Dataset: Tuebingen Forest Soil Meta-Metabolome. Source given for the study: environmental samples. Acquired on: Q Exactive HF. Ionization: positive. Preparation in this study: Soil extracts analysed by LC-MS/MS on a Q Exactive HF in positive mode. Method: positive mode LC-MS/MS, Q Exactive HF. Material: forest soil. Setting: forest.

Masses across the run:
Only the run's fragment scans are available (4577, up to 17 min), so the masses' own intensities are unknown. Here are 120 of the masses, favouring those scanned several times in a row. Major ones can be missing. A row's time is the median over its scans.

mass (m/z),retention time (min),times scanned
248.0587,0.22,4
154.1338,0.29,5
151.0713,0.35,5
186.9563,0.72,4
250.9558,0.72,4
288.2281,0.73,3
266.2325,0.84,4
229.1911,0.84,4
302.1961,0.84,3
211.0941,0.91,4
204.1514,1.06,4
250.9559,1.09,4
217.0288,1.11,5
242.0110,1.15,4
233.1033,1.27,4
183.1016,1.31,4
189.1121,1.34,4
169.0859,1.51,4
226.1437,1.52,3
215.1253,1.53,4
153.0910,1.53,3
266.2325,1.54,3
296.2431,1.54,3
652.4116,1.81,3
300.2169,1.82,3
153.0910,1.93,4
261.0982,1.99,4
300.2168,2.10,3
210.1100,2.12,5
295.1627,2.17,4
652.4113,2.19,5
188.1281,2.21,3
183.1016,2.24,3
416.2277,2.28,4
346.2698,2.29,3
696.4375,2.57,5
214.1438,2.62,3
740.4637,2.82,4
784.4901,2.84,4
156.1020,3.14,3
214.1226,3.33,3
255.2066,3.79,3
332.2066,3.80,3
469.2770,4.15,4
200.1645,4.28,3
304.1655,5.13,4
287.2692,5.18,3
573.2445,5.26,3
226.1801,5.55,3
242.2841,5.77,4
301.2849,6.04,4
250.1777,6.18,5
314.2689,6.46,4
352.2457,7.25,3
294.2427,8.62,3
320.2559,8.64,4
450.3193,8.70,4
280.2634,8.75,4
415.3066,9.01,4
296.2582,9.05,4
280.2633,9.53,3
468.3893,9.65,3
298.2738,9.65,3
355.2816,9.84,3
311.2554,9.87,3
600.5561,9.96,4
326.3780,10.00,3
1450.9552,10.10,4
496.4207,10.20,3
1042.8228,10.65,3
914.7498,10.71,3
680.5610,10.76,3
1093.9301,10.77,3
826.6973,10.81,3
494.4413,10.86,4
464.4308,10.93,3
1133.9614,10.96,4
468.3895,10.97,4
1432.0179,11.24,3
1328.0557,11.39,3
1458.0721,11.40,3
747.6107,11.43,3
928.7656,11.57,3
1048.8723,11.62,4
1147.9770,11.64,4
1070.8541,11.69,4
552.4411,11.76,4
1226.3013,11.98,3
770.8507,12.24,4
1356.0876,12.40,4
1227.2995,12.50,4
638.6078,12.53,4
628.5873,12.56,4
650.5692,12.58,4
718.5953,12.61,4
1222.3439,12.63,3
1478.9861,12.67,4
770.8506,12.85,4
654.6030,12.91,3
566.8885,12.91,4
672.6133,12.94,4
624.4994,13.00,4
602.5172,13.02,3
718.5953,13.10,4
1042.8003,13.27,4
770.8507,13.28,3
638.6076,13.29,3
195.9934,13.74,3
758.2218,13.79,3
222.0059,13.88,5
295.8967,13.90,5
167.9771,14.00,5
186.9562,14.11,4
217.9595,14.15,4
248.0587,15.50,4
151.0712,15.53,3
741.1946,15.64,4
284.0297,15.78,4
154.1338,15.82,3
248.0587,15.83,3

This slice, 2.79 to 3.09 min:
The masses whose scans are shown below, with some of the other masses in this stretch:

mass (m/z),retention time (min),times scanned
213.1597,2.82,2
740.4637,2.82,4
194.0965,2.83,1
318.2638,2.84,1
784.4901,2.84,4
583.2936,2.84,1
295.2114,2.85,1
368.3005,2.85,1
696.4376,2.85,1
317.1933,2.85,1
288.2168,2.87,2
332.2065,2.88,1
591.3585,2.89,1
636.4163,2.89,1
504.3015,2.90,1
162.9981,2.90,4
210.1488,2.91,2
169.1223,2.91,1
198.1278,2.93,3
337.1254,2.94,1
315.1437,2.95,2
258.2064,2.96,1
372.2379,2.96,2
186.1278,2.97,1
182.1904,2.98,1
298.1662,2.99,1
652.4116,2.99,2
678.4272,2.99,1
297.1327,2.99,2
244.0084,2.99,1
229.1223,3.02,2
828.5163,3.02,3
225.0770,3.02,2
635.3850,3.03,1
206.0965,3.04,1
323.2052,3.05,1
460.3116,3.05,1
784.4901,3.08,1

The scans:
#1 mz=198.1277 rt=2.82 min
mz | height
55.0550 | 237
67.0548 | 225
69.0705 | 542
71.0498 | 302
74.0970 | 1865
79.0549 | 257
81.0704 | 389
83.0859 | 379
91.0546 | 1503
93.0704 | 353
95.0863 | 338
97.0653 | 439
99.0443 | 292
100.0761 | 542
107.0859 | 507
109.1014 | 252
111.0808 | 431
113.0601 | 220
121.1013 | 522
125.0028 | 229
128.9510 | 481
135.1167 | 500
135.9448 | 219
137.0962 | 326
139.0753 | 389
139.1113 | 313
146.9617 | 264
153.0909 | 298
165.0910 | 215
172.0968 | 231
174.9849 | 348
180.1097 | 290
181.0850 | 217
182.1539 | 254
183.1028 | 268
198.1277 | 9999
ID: Composition C14H16N+; not identified further.

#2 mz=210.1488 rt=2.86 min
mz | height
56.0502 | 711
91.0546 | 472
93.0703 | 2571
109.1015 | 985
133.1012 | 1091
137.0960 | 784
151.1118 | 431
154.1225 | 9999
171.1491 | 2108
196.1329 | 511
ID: Composition C12H20NO2+; not identified further. (p = 0.97).
Annotated peaks: 56.0502: C3H6N+; 91.0546: C7H7+; 93.0703: C7H9+; 109.1015: C8H13+; 133.1012: C10H13+ (C2H7NO2 lost); 137.0960: C9H13O+ (C3H7NO lost); 151.1118: C10H15O+ (C2H5NO lost); 154.1225: C9H16NO+ (C3H4O lost); 196.1329: C11H18NO2+ (CH2 lost)

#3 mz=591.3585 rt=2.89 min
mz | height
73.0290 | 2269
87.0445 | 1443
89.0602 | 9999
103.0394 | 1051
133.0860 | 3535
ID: Level 3: C26H54O14 | [M+H]+ | HO-PEG13-OH or isomer | C(COCCOCCOCCOCCO)OCCOCCOCCOCCOCCOCCOCCOCCO.
Annotated peaks: 87.0445: C4H7O2+; 89.0602: C4H9O2+; 133.0860: C6H13O3+

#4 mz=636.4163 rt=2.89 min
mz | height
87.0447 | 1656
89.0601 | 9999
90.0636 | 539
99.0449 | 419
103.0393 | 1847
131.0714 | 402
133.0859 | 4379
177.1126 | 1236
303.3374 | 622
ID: Likely formula C28H58O14 ([M+NH4]+, ion C28H62NO14+). (p = 0.92). Class: Organooxygen compounds.
Annotated peaks: 87.0447: C4H7O2+; 89.0601: C4H9O2+; 99.0449: C5H7O2+; 103.0393: C4H7O3+; 131.0714: C6H11O3+; 133.0859: C6H13O3+; 177.1126: C8H17O4+
Chance of each structure for C28H58O14 [M+NH4]+: CCOCCOCCOCCOCCOCCOCCOCCOCCOCCOCCOCCOCCOCCO 19%; OCCOCCOCCOCCOCCOCCOCCCCOCCOCCOCCOCCOCCOCCO (in silico) 13%; not listed 68%

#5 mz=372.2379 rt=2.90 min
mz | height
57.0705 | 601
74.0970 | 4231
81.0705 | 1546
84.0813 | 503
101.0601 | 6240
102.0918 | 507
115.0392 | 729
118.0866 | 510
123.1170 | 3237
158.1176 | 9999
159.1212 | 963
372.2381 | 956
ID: Ion formula probably C19H34NO6+. A better scan would help confirm this. (p = 0.71).
Annotated peaks: 57.0705: C4H9+; 74.0970: C4H12N+; 81.0705: C6H9+; 84.0813: C5H10N+; 101.0601: C5H9O2+; 102.0918: C5H12NO+; 115.0392: C5H7O3+; 118.0866: C5H12NO2+; 123.1170: C9H15+; 158.1176: C8H16NO2+; 372.2381: C19H34NO6+ precursor

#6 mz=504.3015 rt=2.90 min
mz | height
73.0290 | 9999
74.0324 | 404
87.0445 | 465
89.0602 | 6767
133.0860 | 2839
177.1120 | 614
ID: Likely formula C21H42O12 ([M+NH4]+, ion C21H46NO12+). (p = 0.93). Class: Carboxylic acids and derivatives.
Annotated peaks: 73.0290: C3H5O2+; 87.0445: C4H7O2+; 89.0602: C4H9O2+; 133.0860: C6H13O3+; 177.1120: C8H17O4+

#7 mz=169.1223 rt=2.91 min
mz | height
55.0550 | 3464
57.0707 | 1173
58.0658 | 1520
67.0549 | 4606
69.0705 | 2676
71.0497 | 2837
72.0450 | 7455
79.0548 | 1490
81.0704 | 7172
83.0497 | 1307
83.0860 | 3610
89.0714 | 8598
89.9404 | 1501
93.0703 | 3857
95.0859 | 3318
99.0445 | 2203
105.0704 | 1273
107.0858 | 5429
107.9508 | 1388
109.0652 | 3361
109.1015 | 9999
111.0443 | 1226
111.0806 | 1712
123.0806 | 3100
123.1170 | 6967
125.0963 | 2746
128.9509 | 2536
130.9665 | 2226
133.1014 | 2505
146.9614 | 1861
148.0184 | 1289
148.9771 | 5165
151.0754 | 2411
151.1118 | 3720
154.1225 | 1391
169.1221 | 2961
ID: Composition C10H17O2+; not identified further. (p = 1.00).
Annotated peaks: 55.0550: C4H7+; 57.0707: C4H9+; 67.0549: C5H7+; 69.0705: C5H9+; 71.0497: C4H7O+ (C6H10O lost); 79.0548: C6H7+ (C4H10O2 lost); 81.0704: C6H9+ (C4H8O2 lost); 83.0497: C5H7O+ (C5H10O lost); 83.0860: C6H11+ (C4H6O2 lost); 93.0703: C7H9+ (C3H8O2 lost); 95.0859: C7H11+ (C3H6O2 lost); 99.0445: C5H7O2+ (C5H10 lost); 105.0704: C8H9+; 107.0858: C8H11+ (C2H6O2 lost); 109.0652: C7H9O+ (C3H8O lost); 109.1015: C8H13+ (C2H4O2 lost); 111.0443: C6H7O2+ (C4H10 lost); 111.0806: C7H11O+ (C3H6O lost); 123.0806: C8H11O+ (C2H6O lost); 123.1170: C9H15+ (CH2O2 lost); 125.0963: C8H13O+ (C2H4O lost); 133.1014: C10H13+ (2 H2O lost); 151.1118: C10H15O+ (H2O lost); 169.1221: C10H17O2+ precursor

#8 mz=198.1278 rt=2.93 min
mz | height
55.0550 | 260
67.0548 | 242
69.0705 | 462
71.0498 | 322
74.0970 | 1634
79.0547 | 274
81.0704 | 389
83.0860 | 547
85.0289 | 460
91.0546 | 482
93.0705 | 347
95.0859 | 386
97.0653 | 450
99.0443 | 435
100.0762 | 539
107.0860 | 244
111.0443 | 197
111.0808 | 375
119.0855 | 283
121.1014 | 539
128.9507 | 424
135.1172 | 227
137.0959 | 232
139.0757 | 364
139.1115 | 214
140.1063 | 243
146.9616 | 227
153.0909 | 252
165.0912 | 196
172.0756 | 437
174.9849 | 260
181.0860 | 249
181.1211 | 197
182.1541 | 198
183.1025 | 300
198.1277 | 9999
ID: Ion formula probably C14H16N+.

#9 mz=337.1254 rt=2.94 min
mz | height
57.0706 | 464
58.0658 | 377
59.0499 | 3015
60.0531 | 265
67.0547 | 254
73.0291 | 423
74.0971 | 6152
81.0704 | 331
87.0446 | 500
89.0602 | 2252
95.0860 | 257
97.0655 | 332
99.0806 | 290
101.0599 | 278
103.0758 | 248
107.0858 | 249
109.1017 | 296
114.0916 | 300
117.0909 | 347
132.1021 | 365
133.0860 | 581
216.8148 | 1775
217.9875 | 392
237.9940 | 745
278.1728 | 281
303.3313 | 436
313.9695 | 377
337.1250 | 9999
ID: Composition C15H22NaO7+; not identified further. Another ion of the same compound would help confirm this.

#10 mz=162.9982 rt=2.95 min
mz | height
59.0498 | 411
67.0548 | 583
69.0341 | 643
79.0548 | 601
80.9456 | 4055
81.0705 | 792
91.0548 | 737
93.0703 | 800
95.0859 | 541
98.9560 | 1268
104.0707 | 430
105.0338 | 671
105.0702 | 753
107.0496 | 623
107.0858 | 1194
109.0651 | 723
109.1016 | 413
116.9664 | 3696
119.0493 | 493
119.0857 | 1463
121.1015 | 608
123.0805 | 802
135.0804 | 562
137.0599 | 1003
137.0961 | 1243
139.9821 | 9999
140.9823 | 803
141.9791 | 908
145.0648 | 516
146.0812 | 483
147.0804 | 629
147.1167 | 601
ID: Likely inorganic or metal-containing ion. A better scan would help confirm this. (p = 0.78)

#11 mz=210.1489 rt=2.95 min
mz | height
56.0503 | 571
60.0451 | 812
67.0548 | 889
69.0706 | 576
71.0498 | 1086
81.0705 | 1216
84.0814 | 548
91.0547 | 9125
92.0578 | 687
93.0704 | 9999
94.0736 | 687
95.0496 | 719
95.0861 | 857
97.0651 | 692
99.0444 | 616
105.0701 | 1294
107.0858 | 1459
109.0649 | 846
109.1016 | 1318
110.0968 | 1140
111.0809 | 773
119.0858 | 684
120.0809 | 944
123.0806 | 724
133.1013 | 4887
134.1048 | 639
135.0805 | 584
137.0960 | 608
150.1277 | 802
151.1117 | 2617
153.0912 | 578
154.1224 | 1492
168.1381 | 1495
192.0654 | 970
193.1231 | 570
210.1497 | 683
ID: Composition C12H20NO2+; not identified further. (p = 0.96).
Annotated peaks: 56.0503: C3H6N+; 60.0451: C2H6NO+; 67.0548: C5H7+; 69.0706: C5H9+; 71.0498: C4H7O+; 81.0705: C6H9+; 84.0814: C5H10N+; 91.0547: C7H7+; 93.0704: C7H9+; 95.0496: C6H7O+; 95.0861: C7H11+; 97.0651: C6H9O+; 99.0444: C5H7O2+; 105.0701: C8H9+; 107.0858: C8H11+; 109.0649: C7H9O+; 109.1016: C8H13+; 110.0968: C7H12N+; 111.0809: C7H11O+ (C5H9NO lost); 119.0858: C9H11+ (C3H9NO2 lost); 120.0809: C8H10N+ (C4H10O2 lost); 123.0806: C8H11O+ (C4H9NO lost); 133.1013: C10H13+ (C2H7NO2 lost); 135.0805: C9H11O+ (C3H9NO lost); 137.0960: C9H13O+ (C3H7NO lost); 150.1277: C10H16N+ (C2H4O2 lost); 151.1117: C10H15O+ (C2H5NO lost); 153.0912: C9H13O2+ (C3H7N lost); 154.1224: C9H16NO+ (C3H4O lost); 168.1381: C10H18NO+ (C2H2O lost); 193.1231: C12H17O2+ (NH3 lost); 210.1497: C12H20NO2+ precursor

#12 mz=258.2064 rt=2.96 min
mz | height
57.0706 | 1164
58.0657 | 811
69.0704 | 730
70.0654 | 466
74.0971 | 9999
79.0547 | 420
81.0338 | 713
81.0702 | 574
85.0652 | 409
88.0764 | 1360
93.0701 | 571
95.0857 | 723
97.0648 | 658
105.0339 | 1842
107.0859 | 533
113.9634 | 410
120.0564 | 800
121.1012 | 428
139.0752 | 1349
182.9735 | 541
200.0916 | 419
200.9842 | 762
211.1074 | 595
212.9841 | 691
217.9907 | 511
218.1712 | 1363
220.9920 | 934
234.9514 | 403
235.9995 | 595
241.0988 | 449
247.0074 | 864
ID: Likely formula C14H27NO3 ([M+H]+, ion C14H28NO3+). (p = 0.74).
Annotated peaks: 57.0706: C4H9+; 58.0657: C3H8N+; 69.0704: C5H9+; 70.0654: C4H8N+; 74.0971: C4H12N+; 79.0547: C6H7+; 81.0338: C5H5O+; 81.0702: C6H9+; 85.0652: C5H9O+; 88.0764: C4H10NO+; 93.0701: C7H9+; 95.0857: C7H11+; 97.0648: C6H9O+; 105.0339: C7H5O+; 107.0859: C8H11+; 121.1012: C9H13+; 139.0752: C8H11O2+

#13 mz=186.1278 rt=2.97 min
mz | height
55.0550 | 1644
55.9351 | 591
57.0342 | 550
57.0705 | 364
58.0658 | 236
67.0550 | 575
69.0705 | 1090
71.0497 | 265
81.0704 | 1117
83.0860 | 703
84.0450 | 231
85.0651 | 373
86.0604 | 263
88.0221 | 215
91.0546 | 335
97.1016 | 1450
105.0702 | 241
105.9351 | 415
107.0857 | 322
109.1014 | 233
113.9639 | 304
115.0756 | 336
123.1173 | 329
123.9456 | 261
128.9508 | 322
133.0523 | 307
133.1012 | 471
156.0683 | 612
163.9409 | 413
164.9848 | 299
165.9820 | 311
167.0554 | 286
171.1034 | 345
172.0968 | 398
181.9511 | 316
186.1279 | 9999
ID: Likely formula C13H15N ([M+H]+, ion C13H16N+). (p = 0.73).
Annotated peaks: 55.0550: C4H7+; 57.0705: C4H9+; 58.0658: C3H8N+; 67.0550: C5H7+; 69.0705: C5H9+; 81.0704: C6H9+; 83.0860: C6H11+; 91.0546: C7H7+ (C6H9N lost); 97.1016: C7H13+ (C6H3N lost); 105.0702: C8H9+ (C5H7N lost); 107.0857: C8H11+ (C5H5N lost); 109.1014: C8H13+ (C5H3N lost); 133.1012: C10H13+ (C3H3N lost); 186.1279: C13H16N+ precursor

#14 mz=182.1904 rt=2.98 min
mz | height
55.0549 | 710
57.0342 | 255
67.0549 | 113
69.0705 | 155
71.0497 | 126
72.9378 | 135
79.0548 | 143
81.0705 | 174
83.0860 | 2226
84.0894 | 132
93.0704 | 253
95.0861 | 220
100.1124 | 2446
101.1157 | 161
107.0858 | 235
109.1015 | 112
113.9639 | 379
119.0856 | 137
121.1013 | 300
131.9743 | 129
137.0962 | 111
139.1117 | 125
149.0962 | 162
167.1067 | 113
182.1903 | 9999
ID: Composition C12H24N+; not identified further. (p = 1.00). Class: Organonitrogen compounds.
Annotated peaks: 55.0549: C4H7+; 67.0549: C5H7+; 69.0705: C5H9+; 79.0548: C6H7+; 81.0705: C6H9+; 83.0860: C6H11+ (C6H13N lost); 93.0704: C7H9+; 95.0861: C7H11+ (C5H13N lost); 100.1124: C6H14N+ (C6H10 lost); 109.1015: C8H13+ (C4H11N lost); 182.1903: C12H24N+ precursor

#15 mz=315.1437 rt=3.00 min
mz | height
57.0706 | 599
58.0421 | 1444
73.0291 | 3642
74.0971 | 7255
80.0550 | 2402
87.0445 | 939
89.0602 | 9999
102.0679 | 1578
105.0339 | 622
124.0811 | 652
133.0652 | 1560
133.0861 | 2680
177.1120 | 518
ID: Ion formula probably C15H23O7+. (p = 0.59).
Annotated peaks: 57.0706: C4H9+; 73.0291: C3H5O2+; 87.0445: C4H7O2+; 89.0602: C4H9O2+; 105.0339: C7H5O+; 133.0652: C9H9O+; 133.0861: C6H13O3+; 177.1120: C8H17O4+

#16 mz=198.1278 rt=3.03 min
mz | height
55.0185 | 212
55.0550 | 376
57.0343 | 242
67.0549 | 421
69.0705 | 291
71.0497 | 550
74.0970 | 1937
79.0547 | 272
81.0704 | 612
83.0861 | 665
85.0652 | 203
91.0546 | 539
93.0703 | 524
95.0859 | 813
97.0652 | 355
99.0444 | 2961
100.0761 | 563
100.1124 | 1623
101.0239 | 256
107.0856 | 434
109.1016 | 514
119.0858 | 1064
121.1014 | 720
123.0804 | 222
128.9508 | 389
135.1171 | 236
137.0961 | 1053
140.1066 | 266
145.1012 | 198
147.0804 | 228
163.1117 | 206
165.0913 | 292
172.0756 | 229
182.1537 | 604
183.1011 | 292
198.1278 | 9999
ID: Ion formula probably C14H16N+.

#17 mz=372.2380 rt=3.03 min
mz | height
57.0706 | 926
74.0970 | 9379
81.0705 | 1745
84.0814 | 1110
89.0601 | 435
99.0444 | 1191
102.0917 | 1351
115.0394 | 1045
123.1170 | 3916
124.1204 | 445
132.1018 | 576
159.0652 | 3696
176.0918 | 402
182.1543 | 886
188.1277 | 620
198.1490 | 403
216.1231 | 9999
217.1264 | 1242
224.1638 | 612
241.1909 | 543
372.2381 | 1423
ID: Ion formula probably C19H34NO6+. (p = 0.72).
Annotated peaks: 57.0706: C4H9+; 74.0970: C4H12N+; 81.0705: C6H9+; 84.0814: C5H10N+; 89.0601: C4H9O2+; 99.0444: C5H7O2+; 102.0917: C5H12NO+; 115.0394: C5H7O3+; 123.1170: C9H15+; 132.1018: C6H14NO2+; 159.0652: C7H11O4+; 176.0918: C7H14NO4+; 182.1543: C11H20NO+; 198.1490: C11H20NO2+; 216.1231: C10H18NO4+; 372.2381: C19H34NO6+ precursor

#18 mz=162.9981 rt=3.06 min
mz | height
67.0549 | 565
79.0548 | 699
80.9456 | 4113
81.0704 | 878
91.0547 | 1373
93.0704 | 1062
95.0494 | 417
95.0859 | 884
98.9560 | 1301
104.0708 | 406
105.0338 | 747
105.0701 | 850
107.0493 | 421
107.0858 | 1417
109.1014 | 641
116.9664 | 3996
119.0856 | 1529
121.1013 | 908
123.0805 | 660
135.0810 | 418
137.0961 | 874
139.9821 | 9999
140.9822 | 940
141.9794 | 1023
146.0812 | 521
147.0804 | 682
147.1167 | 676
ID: Likely inorganic or metal-containing ion. A better scan would help confirm this. (p = 0.78)

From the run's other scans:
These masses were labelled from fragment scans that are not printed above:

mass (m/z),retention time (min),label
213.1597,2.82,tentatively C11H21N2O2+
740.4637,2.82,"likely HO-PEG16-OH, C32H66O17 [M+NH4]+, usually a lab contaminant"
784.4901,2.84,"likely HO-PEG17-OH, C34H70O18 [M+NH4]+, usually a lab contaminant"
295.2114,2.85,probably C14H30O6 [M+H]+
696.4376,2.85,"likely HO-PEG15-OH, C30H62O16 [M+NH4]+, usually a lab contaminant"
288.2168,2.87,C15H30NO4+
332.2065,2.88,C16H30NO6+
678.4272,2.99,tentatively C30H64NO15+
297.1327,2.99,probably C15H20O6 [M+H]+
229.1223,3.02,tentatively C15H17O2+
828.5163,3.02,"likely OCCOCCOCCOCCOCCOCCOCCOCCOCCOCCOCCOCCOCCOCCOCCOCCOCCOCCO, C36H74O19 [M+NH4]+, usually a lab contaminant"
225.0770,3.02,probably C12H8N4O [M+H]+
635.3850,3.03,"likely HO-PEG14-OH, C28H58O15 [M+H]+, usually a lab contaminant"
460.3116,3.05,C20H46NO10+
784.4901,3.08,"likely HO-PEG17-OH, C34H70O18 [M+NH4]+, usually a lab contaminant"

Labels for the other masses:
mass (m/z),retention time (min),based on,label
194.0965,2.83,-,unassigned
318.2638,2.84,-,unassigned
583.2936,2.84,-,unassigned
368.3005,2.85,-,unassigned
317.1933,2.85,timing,probably [M+Na]+ of the molecule that gives 295.2114 (C14H30O6)
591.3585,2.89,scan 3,"tentatively HO-PEG13-OH or an isomer, C26H54O14 [M+H]+, usually a lab contaminant"
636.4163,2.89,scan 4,"probably C28H58O14 [M+NH4]+, in a PEG-type series, so probably a contaminant"
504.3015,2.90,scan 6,probably C21H42O12 [M+NH4]+
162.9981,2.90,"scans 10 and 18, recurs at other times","probably an inorganic or metal-containing ion (perhaps background, or a peak's tail)"
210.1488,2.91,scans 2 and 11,C12H20NO2+
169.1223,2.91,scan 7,C10H17O2+
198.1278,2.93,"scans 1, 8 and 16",probably C14H16N+
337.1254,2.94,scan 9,probably C15H22NaO7+
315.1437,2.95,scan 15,tentatively C15H23O7+
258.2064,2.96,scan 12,probably C14H27NO3 [M+H]+
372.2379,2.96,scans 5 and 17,tentatively C19H34NO6+
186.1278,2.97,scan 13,probably C13H15N [M+H]+
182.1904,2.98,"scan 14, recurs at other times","C12H24N+ (perhaps background, or a peak's tail)"
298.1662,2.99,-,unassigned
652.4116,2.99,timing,"probably [M+NH4]+ of the molecule that gives 635.3850 (likely HO-PEG14-OH), usually a lab contaminant"
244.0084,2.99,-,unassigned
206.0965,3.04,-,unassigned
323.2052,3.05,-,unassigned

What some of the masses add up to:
- At 2.85 min, 2 masses probably come from one molecule, C14H30O6: 295.2114 [M+H]+ and 317.1933 [M+Na]+.
- At 3.03 min, 2 masses probably come from one molecule, likely HO-PEG14-OH (C28H58O15), usually a lab contaminant: 635.3850 [M+H]+ and 652.4116 [M+NH4]+.